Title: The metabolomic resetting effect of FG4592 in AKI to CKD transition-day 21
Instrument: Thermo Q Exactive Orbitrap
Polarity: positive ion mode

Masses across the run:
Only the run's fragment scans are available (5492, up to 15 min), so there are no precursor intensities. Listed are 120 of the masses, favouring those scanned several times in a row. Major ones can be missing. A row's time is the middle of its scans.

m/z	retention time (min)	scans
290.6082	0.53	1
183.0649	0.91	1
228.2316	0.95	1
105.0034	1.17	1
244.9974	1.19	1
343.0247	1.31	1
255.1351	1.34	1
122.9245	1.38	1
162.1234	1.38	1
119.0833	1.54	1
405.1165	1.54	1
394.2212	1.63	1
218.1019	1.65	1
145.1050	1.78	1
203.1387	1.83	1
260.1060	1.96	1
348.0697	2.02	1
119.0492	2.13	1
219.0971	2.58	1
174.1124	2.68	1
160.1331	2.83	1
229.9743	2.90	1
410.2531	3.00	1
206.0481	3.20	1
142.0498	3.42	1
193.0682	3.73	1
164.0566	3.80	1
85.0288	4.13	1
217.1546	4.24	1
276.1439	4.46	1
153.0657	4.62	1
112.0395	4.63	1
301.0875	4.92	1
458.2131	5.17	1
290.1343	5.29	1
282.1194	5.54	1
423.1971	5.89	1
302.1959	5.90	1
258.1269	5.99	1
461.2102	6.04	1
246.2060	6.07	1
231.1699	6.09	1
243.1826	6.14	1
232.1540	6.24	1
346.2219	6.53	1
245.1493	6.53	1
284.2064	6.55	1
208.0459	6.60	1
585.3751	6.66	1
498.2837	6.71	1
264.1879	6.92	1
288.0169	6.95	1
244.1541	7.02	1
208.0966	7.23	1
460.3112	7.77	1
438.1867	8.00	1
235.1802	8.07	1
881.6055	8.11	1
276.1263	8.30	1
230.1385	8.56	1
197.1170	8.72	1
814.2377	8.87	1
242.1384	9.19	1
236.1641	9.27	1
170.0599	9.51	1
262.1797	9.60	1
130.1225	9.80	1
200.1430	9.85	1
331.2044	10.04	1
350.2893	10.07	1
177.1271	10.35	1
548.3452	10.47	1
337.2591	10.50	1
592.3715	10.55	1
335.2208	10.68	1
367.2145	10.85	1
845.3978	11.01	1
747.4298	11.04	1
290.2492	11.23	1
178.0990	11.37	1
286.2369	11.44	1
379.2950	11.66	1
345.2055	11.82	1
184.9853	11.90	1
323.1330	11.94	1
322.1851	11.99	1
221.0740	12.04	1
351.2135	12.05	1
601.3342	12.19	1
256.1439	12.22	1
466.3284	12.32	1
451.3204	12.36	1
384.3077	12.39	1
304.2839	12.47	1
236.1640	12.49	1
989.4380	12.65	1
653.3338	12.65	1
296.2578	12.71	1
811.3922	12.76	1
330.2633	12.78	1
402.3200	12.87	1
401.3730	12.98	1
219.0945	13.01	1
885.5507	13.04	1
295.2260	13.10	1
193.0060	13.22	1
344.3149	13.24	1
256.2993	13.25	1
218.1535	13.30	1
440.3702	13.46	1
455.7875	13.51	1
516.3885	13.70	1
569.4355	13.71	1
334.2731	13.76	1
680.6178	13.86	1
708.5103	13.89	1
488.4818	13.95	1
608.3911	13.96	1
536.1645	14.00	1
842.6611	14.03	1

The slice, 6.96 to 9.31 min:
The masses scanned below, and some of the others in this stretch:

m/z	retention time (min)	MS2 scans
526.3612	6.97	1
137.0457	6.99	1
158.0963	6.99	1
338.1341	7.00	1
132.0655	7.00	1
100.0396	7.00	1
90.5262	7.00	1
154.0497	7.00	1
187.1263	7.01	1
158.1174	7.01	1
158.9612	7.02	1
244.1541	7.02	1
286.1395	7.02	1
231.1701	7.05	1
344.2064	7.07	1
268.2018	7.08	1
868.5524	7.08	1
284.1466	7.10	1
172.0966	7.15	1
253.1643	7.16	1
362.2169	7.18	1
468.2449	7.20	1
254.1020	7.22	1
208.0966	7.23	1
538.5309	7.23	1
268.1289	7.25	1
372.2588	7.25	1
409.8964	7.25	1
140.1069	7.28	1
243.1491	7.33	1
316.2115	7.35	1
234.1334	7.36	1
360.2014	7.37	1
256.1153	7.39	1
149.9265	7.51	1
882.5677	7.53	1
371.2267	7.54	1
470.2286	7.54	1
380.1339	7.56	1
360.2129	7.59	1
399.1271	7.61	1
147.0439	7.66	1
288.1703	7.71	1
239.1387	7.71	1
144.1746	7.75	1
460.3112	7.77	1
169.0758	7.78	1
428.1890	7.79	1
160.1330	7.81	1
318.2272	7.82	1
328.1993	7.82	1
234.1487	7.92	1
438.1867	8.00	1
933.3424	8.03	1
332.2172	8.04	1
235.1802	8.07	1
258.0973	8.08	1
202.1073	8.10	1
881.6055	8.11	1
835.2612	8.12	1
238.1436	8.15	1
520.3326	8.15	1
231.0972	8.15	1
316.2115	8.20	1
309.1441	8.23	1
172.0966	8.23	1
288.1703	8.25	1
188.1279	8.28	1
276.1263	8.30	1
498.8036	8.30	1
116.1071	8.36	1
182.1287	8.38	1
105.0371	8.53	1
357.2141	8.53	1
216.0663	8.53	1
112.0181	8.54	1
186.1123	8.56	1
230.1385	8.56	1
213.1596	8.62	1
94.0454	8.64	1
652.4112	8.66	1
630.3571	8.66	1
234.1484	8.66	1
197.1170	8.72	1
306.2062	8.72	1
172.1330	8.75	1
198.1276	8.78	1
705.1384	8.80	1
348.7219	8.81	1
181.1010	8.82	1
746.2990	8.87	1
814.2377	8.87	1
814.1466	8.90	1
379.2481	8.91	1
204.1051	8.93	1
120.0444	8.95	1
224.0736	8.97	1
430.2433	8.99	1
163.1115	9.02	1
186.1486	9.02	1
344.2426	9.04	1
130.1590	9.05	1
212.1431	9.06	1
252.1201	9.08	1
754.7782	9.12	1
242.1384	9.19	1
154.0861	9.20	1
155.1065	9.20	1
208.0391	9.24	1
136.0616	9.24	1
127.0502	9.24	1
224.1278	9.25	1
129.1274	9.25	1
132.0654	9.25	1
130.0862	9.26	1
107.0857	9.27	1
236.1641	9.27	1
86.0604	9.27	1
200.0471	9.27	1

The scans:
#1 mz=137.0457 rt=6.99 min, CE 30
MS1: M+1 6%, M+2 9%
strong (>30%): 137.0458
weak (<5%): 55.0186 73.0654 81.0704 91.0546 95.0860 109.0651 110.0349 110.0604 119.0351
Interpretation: Ion formula C5H5N4O+; adduct and structure open.

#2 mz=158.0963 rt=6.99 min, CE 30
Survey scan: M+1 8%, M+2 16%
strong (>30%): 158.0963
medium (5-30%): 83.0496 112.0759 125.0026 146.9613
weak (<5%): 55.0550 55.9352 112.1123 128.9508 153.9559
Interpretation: No formula scored well. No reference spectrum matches.

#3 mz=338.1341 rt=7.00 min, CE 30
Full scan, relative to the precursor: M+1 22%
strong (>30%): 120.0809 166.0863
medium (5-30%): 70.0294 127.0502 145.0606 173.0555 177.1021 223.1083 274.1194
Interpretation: Tentatively Asp-Gly-Phe, NC(CC(=O)O)C(=O)NCC(=O)NC(Cc1ccccc1)C(=O)O or a related isomer (C15H19N3O6, [M+H]+). (p = 0.63).
Annotated peaks: 70.0294 = C3H4NO+; 120.0809 = C8H10N+; 127.0502 = C5H7N2O2+; 145.0606 = C5H9N2O3+; 166.0863 = C9H12NO2+; 173.0555 = C6H9N2O4+; 177.1021 = C10H13N2O+; 223.1083 = C11H15N2O3+; 274.1194 = C14H16N3O3+ loss of CH2O2 + H2O

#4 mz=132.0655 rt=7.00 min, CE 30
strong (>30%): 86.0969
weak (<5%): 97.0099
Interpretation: Best ion formula, uncertain: C5H10NO3+. Some main peaks are unassigned, so the spectrum may be mixed. The spectrum may be mixed.

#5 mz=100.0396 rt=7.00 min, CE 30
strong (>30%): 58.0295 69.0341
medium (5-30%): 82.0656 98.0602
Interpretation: Best ion formula, uncertain: C4H6NO2+. The spectrum may be mixed.

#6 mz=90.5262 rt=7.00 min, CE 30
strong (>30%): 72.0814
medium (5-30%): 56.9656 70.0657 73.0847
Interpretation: No formula scored well. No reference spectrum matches. The spectrum may be mixed.

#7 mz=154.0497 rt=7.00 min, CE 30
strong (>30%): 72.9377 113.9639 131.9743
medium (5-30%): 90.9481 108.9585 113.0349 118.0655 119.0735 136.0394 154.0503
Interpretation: Likely formula C7H7NO3 ([M+H]+, ion C7H8NO3+). Some main peaks are unassigned, so the spectrum may be mixed. The spectrum may be mixed.

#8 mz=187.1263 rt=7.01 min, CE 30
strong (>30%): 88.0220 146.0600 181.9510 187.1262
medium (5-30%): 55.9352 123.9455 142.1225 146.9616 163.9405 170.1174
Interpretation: Best ion formula, uncertain: C9H19N2S+. This spectrum alone may not be enough to confirm it. Some main peaks are unassigned, so the spectrum may be mixed. The spectrum may be mixed.

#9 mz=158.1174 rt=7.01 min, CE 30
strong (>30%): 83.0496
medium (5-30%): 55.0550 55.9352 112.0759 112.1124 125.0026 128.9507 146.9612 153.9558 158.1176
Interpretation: Best ion formula, uncertain: C8H16NO2+. This spectrum alone may not be enough to confirm it. (p = 0.82) The spectrum may be mixed.
Annotated peaks: 55.0550 = C4H7+; 83.0496 = C5H7O+ loss of C3H9NO; 112.0759 = C6H10NO+ loss of C2H6O; 112.1124 = C7H14N+ loss of CH2O2; 158.1176 = C8H16NO2+ (precursor)

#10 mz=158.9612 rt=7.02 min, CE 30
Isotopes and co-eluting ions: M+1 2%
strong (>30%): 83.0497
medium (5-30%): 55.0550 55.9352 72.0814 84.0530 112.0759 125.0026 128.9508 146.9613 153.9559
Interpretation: Probably not a sample metabolite as such: iron adduct ion, FeC3H5NO3+. This scan alone may not settle the call. (p = 0.95)

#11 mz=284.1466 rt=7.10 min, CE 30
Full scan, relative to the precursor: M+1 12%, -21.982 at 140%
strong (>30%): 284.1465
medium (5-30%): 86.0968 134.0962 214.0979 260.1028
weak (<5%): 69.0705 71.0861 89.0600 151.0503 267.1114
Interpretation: Fragments with one fitting formula: 134.0962 C9H12N+, 89.0600 C4H9O2+, 86.0968 C5H12N+, 71.0861 C5H11+, 69.0705 C5H9+. Possible markers: 89.0600 (polyethylene glycol unit), 86.0968 (leucine or isoleucine immonium). No formula scored well. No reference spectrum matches.

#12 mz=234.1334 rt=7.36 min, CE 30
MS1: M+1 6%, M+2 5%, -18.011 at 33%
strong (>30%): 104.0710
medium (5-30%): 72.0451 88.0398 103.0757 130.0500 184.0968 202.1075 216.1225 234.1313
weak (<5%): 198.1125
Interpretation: [M+H]+ of C10H19NO5; best candidate, uncertain: Methyl pantothenate, COC(=O)CCNC(=O)C(O)C(C)(C)CO. (p = 0.65).
Annotated peaks: 72.0451 = C3H6NO+; 88.0398 = C3H6NO2+; 103.0757 = C5H11O2+; 104.0710 = C4H10NO2+; 130.0500 = C5H8NO3+; 184.0968 = C9H14NO3+; 198.1125 = C10H16NO3+ loss of 2 H2O; 202.1075 = C9H16NO4+ loss of CH4O
Possible structures for C10H19NO5 [M+H]+ (probability): Methyl pantothenate, COC(=O)CCNC(=O)C(O)C(C)(C)CO 0.65; none of these 0.35

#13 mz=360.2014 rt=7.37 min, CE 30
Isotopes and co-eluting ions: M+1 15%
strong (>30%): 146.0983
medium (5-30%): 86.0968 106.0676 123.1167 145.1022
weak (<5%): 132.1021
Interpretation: Fragments with one fitting formula: 123.1167 C9H15+, 86.0968 C5H12N+. Possible markers: 86.0968 (leucine or isoleucine immonium). No formula scored well. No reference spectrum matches.

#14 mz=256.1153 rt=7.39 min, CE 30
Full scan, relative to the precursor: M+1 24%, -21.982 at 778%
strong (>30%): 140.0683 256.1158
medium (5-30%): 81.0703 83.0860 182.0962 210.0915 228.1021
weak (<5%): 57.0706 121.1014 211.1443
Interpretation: Comes out with scan 12, and the two masses fit one molecule, C10H19NO5, as [M+H]+ there and [M+Na]+ here. [M+Na]+ of C10H19NO5; best candidate, uncertain: Methyl pantothenate, COC(=O)CCNC(=O)C(O)C(C)(C)CO. This ion alone may not settle the call. (p = 0.59).
Annotated peaks: 57.0706 = C4H9+; 81.0703 = C6H9+; 83.0860 = C6H11+; 121.1014 = C9H13+; 140.0683 = C5H11NNaO2+; 256.1158 = C10H19NNaO5+ (precursor)

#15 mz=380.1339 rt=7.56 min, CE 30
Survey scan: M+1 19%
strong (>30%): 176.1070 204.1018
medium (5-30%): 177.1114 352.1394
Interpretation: Best ion formula, uncertain: C18H22NO8+. (p = 0.61).
Annotated peaks: 176.1070 = C11H14NO+; 204.1018 = C12H14NO2+; 352.1394 = C17H22NO7+ loss of CO

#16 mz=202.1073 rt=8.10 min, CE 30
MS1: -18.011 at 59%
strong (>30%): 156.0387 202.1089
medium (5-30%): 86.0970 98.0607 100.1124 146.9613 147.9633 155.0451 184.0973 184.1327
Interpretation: Precursor loses H2O to 184.0973. Fragments with one fitting formula: 100.1124 C6H14N+, 98.0607 C5H8NO+, 86.0970 C5H12N+. No formula scored well. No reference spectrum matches.

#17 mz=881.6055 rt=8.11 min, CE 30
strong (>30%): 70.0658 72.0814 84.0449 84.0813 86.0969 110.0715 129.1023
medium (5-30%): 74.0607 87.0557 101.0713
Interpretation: Fragments with one fitting formula: 129.1023 C6H13N2O+, 110.0715 C5H8N3+, 101.0713 C4H9N2O+, 87.0557 C3H7N2O+, 86.0969 C5H12N+, 84.0813 C5H10N+, 84.0449 C4H6NO+, 74.0607 C3H8NO+, 72.0814 C4H10N+, 70.0658 C4H8N+. Possible markers: 110.0715 (histidine immonium), 86.0969 (leucine or isoleucine immonium), 84.0813 (lysine or pipecolate immonium). No formula scored well. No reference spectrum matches. The spectrum may be mixed.

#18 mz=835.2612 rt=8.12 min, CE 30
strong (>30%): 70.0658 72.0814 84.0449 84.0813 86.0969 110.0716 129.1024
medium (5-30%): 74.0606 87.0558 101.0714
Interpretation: Fragments with one fitting formula: 129.1024 C6H13N2O+, 110.0716 C5H8N3+, 101.0714 C4H9N2O+, 87.0558 C3H7N2O+, 86.0969 C5H12N+, 84.0813 C5H10N+, 84.0449 C4H6NO+, 74.0606 C3H8NO+, 72.0814 C4H10N+, 70.0658 C4H8N+. Possible markers: 110.0716 (histidine immonium), 86.0969 (leucine or isoleucine immonium), 84.0813 (lysine or pipecolate immonium). No formula scored well. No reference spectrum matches. The spectrum may be mixed.

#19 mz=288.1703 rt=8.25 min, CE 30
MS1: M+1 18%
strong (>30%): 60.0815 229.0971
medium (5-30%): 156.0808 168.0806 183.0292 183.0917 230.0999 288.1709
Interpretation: Likely formula C16H22N3O2 ([M]+, ion C16H22N3O2+). (p = 0.81).
Annotated peaks: 60.0815 = C3H10N+; 156.0808 = C11H10N+; 168.0806 = C12H10N+; 183.0917 = C12H11N2+; 229.0971 = C13H13N2O2+ loss of C3H9N; 288.1709 = C16H22N3O2+ (precursor)
Possible structures for C16H22N3O2 [M]+ (probability): C[N+](C)(C)CC1NC(C(=O)O)Cc2c1[nH]c1ccccc21 (in silico) 0.20; none of these 0.80

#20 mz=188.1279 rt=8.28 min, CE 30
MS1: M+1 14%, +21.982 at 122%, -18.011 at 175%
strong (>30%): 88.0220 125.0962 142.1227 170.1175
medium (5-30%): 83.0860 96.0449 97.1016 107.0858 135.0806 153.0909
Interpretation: Likely formula C9H17NO3 ([M+H]+, ion C9H18NO3+). (p = 0.87).
Annotated peaks: 83.0860 = C6H11+; 96.0449 = C5H6NO+; 97.1016 = C7H13+ loss of C2H5NO3; 107.0858 = C8H11+; 125.0962 = C8H13O+ loss of CH5NO2; 135.0806 = C9H11O+ loss of 2 H2O + NH3; 142.1227 = C8H16NO+ loss of CH2O2; 153.0909 = C9H13O2+ loss of H2O + NH3; 170.1175 = C9H16NO2+ loss of H2O

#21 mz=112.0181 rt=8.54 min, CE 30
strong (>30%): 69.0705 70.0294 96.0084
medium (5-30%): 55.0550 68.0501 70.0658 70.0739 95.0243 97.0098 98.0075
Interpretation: No formula scored well. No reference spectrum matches. The spectrum may be mixed.

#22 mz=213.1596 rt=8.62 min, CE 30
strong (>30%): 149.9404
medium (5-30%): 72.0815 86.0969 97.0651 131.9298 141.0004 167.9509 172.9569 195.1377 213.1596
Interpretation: Best ion formula, uncertain: C11H21N2O2+. This ion alone may not settle the call. Some main peaks are unassigned, so the spectrum may be mixed.

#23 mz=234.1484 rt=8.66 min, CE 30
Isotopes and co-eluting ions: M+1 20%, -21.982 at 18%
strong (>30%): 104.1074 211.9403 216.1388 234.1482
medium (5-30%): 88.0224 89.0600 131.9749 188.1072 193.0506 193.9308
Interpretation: Ion formula C14H20NO2+; adduct and structure open. (p = 0.94).
Annotated peaks: 104.1074 = C5H14NO+; 188.1072 = C12H14NO+ loss of C2H6O; 216.1388 = C14H18NO+ loss of H2O; 234.1482 = C14H20NO2+ (precursor)

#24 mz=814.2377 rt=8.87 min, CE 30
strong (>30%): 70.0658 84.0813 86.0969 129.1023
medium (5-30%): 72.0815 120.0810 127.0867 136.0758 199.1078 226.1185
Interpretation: Fragments with one fitting formula: 136.0758 C8H10NO+, 129.1023 C6H13N2O+, 127.0867 C6H11N2O+, 120.0810 C8H10N+, 86.0969 C5H12N+, 84.0813 C5H10N+, 72.0815 C4H10N+, 70.0658 C4H8N+. Possible markers: 120.0810 (phenylalanine immonium), 84.0813 (lysine or pipecolate immonium), 70.0658 (proline immonium). No formula scored well. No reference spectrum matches. The spectrum may be mixed.

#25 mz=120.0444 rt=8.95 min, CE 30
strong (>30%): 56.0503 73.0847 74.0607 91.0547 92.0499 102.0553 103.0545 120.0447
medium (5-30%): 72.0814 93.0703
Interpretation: Ion formula C7H6NO+; adduct and structure open. The spectrum may be mixed.

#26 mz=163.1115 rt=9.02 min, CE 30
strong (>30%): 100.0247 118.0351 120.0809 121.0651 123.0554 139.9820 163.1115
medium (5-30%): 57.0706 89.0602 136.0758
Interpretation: Precursor loses C3H6 to 121.0651. Fragments with one fitting formula: 121.0651 C8H9O+, 120.0809 C8H10N+. Possible markers: 120.0809 (phenylalanine immonium). No formula scored well. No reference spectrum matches. The spectrum may be mixed.

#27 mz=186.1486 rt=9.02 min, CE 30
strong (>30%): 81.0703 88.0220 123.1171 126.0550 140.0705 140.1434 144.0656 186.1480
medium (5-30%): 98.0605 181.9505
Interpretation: Likely formula C10H19NO2 ([M+H]+, ion C10H20NO2+). The spectrum may be mixed.

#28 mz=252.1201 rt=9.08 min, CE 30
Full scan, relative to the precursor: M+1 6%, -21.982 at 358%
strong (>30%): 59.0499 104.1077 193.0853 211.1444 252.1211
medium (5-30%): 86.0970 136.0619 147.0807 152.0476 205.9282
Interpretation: Ion formula C11H19NNaO4+; adduct and structure open. This ion alone may not settle the call.

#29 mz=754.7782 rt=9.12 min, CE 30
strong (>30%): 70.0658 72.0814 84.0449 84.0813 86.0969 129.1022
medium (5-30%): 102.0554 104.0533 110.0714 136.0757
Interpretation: Fragments with one fitting formula: 136.0757 C8H10NO+, 86.0969 C5H12N+, 84.0813 C5H10N+, 84.0449 C4H6NO+, 72.0814 C4H10N+, 70.0658 C4H8N+. Possible markers: 136.0757 (tyrosine immonium), 86.0969 (leucine or isoleucine immonium), 84.0813 (lysine or pipecolate immonium). Formula candidates: C52H100NO+, score 0.75. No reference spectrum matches. The spectrum may be mixed.

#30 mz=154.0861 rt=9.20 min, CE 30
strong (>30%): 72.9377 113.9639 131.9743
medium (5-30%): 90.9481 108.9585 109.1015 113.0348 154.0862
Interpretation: Best ion formula, uncertain: C8H12NO2+. This ion alone may not settle the call. Some main peaks are unassigned, so the spectrum may be mixed. The spectrum may be mixed.

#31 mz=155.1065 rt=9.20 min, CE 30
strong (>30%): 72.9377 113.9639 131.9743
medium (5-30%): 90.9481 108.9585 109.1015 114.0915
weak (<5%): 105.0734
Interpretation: Best ion formula, uncertain: C9H15O2+. This ion alone may not settle the call. Some main peaks are unassigned, so the spectrum may be mixed. The spectrum may be mixed.

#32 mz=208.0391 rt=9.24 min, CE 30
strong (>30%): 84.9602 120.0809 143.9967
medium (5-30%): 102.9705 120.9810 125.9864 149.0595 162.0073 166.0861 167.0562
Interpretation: Probably not a sample metabolite as such: calcium adduct ion, CaC7H10N3O2+. (p = 0.80) The spectrum may be mixed.

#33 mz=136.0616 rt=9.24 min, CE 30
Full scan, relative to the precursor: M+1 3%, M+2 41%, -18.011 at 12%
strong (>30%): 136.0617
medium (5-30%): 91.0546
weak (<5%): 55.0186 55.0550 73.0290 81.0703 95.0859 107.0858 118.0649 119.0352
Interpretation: Best ion formula, uncertain: C5H6N5+.

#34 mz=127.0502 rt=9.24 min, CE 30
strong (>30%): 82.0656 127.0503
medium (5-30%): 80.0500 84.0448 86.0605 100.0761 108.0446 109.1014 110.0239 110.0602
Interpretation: Likely formula C5H6N2O2 ([M+H]+, ion C5H7N2O2+). The spectrum may be mixed.

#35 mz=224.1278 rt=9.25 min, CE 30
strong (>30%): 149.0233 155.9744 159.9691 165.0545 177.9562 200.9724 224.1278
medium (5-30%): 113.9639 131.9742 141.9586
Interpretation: Best ion formula, uncertain: C12H18NO3+. Some main peaks are unassigned, so the spectrum may be mixed. The spectrum may be mixed.

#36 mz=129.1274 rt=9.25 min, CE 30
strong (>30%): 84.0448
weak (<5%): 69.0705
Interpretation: Best ion formula, uncertain: C8H17O+. This ion alone may not settle the call. Some main peaks are unassigned, so the spectrum may be mixed. The spectrum may be mixed.

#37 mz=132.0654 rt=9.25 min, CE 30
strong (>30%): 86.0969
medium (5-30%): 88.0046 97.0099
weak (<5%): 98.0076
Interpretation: Best ion formula, uncertain: C5H10NO3+. Some main peaks are unassigned, so the spectrum may be mixed. The spectrum may be mixed.

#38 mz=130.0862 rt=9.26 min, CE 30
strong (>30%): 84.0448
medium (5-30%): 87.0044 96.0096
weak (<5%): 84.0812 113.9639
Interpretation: Likely formula C6H11NO2 ([M+H]+, ion C6H12NO2+). (p = 0.82) The spectrum may be mixed.
Annotated peaks: 84.0448 = C4H6NO+ loss of C2H6O; 84.0812 = C5H10N+ loss of CH2O2

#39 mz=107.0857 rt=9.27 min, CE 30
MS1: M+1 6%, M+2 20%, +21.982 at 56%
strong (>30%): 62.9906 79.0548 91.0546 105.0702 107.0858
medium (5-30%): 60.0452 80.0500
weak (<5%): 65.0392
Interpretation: Ion formula C8H11+; adduct and structure open.

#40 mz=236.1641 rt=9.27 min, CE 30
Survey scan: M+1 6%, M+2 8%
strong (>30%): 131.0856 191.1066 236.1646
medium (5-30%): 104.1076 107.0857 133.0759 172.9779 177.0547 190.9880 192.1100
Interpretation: Best ion formula, uncertain: C14H22NO2+. This spectrum alone may not be enough to confirm it. (p = 0.62).
Annotated peaks: 104.1076 = C5H14NO+; 107.0857 = C8H11+; 131.0856 = C10H11+; 191.1066 = C12H15O2+ loss of C2H7N; 236.1646 = C14H22NO2+ (precursor)
Possible structures for C14H22NO2 [M]+ (probability): trimethyl-(4-oxo-4-phenylmethoxybutyl)azanium, C[N+](C)(C)CCCC(=O)OCc1ccccc1 0.16; CC(C[N+](C)(C)C)OC(=O)Cc1ccccc1 (in silico) 0.03; none of these 0.81

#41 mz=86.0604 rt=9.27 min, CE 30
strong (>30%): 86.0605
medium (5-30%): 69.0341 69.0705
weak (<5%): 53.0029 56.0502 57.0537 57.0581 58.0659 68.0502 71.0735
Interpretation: Precursor loses NH3 to 69.0341, CO to 58.0659. Fragments with one fitting formula: 69.0341 C4H5O+. No formula scored well. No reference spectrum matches. The spectrum may be mixed.

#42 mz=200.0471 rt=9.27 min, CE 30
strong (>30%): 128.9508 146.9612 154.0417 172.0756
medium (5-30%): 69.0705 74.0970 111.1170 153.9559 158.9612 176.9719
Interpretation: Likely formula C9H10ClNO2 ([M+H]+, ion C9H11ClNO2+). Some main peaks are unassigned, so the spectrum may be mixed. The spectrum may be mixed.

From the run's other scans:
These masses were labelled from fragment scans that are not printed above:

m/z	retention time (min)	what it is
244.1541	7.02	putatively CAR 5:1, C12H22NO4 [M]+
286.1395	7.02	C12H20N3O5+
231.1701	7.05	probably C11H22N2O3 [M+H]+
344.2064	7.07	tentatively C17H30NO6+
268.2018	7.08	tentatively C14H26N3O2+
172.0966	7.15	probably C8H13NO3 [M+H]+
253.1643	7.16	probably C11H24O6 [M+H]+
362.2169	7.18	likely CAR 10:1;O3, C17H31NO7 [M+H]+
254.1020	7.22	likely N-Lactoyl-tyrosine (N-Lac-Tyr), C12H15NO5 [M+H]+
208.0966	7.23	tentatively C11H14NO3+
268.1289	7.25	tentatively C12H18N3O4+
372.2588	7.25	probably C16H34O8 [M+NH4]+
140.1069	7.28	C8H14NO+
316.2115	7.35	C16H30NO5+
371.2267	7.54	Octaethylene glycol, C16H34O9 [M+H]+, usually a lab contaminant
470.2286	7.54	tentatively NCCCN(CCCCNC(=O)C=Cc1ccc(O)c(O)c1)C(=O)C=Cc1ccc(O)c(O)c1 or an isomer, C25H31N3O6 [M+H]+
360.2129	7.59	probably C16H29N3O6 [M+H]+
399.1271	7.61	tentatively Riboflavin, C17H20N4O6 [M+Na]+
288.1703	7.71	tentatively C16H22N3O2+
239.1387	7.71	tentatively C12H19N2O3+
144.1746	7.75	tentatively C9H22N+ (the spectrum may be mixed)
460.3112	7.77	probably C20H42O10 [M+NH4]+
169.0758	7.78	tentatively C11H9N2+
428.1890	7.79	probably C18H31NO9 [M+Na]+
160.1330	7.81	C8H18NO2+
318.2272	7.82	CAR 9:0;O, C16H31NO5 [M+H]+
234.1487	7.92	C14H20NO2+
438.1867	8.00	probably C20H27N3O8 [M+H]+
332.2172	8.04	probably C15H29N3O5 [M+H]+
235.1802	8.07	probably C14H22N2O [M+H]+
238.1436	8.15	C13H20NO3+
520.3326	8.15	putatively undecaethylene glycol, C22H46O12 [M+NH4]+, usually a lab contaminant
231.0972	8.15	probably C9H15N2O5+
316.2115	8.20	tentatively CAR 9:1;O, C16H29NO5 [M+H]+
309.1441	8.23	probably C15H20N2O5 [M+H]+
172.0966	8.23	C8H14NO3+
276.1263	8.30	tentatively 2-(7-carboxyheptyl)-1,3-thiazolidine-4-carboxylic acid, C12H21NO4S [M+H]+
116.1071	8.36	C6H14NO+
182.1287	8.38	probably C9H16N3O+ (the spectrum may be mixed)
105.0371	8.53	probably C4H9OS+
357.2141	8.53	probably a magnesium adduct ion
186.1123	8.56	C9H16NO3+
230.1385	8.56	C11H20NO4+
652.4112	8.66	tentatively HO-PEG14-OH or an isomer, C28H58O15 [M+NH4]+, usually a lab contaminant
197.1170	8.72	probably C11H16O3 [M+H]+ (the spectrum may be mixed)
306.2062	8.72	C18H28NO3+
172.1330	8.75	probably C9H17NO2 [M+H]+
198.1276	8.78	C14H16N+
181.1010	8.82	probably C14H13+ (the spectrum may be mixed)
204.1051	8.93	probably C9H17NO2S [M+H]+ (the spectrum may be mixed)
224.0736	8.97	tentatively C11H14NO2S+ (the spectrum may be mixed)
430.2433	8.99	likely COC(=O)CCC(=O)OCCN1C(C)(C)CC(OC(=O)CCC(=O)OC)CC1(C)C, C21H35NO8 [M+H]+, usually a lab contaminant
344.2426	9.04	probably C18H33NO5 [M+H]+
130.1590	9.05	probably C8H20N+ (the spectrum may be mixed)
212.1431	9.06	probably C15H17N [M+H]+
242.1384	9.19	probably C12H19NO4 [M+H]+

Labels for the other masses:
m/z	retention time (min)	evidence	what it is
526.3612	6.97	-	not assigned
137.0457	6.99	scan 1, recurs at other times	probably C5H5N4O+ (perhaps background, or a peak's tail)
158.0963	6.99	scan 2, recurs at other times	not assigned (perhaps background, or a peak's tail)
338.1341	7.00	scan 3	tentatively Asp-Gly-Phe or an isomer, C15H19N3O6 [M+H]+
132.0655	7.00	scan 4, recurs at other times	tentatively C5H10NO3+ (the spectrum may be mixed) (perhaps background, or a peak's tail)
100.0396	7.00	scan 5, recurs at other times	tentatively C4H6NO2+ (the spectrum may be mixed) (perhaps background, or a peak's tail)
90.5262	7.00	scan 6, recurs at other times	not assigned (perhaps background, or a peak's tail)
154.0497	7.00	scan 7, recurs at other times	probably C7H7NO3 [M+H]+ (the spectrum may be mixed) (perhaps background, or a peak's tail)
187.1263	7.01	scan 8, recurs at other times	tentatively C9H19N2S+ (the spectrum may be mixed) (perhaps background, or a peak's tail)
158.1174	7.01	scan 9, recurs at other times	tentatively C8H16NO2+ (the spectrum may be mixed) (perhaps background, or a peak's tail)
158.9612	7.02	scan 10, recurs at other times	probably an iron adduct ion (perhaps background, or a peak's tail)
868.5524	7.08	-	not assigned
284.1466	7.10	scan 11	not assigned
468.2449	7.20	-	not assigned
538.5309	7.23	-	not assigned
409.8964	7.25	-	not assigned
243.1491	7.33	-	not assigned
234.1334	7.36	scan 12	tentatively Methyl pantothenate, C10H19NO5 [M+H]+
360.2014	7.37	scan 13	not assigned
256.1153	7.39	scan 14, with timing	probably [M+Na]+ of the molecule that gives 234.1334 (tentatively Methyl pantothenate)
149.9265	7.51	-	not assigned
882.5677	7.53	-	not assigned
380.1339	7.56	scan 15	tentatively C18H22NO8+
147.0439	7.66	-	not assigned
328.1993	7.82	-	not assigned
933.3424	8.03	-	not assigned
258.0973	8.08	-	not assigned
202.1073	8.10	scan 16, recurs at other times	not assigned (perhaps background, or a peak's tail)
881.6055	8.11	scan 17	not assigned
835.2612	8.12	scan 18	not assigned
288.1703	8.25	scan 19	probably C16H22N3O2 [M]+
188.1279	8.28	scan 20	probably C9H17NO3 [M+H]+
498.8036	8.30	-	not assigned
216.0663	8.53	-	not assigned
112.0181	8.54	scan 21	not assigned
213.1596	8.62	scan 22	tentatively C11H21N2O2+ (the spectrum may be mixed)
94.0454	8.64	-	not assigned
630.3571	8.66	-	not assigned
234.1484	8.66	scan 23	C14H20NO2+
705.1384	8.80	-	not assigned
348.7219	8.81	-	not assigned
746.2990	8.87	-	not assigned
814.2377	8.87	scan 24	not assigned
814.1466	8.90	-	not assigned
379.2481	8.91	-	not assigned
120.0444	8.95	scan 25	probably C7H6NO+ (the spectrum may be mixed)
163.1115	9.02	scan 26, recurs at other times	not assigned (perhaps background, or a peak's tail)
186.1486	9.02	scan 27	probably C10H19NO2 [M+H]+ (the spectrum may be mixed)
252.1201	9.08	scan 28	probably C11H19NNaO4+
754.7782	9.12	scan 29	not assigned
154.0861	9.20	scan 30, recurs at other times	tentatively C8H12NO2+ (the spectrum may be mixed) (perhaps background, or a peak's tail)
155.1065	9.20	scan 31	tentatively C9H15O2+ (the spectrum may be mixed)
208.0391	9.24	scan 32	probably a calcium adduct ion
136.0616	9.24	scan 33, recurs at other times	tentatively C5H6N5+ (perhaps background, or a peak's tail)
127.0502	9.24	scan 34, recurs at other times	probably C5H6N2O2 [M+H]+ (the spectrum may be mixed) (perhaps background, or a peak's tail)
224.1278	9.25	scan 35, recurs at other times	tentatively C12H18NO3+ (the spectrum may be mixed) (perhaps background, or a peak's tail)
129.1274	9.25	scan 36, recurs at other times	tentatively C8H17O+ (the spectrum may be mixed) (perhaps background, or a peak's tail)
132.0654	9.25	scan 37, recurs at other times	tentatively C5H10NO3+ (the spectrum may be mixed) (perhaps background, or a peak's tail)
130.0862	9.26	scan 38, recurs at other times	probably C6H11NO2 [M+H]+ (the spectrum may be mixed) (perhaps background, or a peak's tail)
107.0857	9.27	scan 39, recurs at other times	probably C8H11+ (perhaps background, or a peak's tail)
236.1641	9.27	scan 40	tentatively C14H22NO2+
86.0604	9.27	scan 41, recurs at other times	not assigned (perhaps background, or a peak's tail)
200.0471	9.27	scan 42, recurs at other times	probably C9H10ClNO2 [M+H]+ (the spectrum may be mixed) (perhaps background, or a peak's tail)

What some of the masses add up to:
- At 7.36 min, 2 masses probably come from one molecule, tentatively Methyl pantothenate (C10H19NO5): 234.1334 [M+H]+ and 256.1153 [M+Na]+.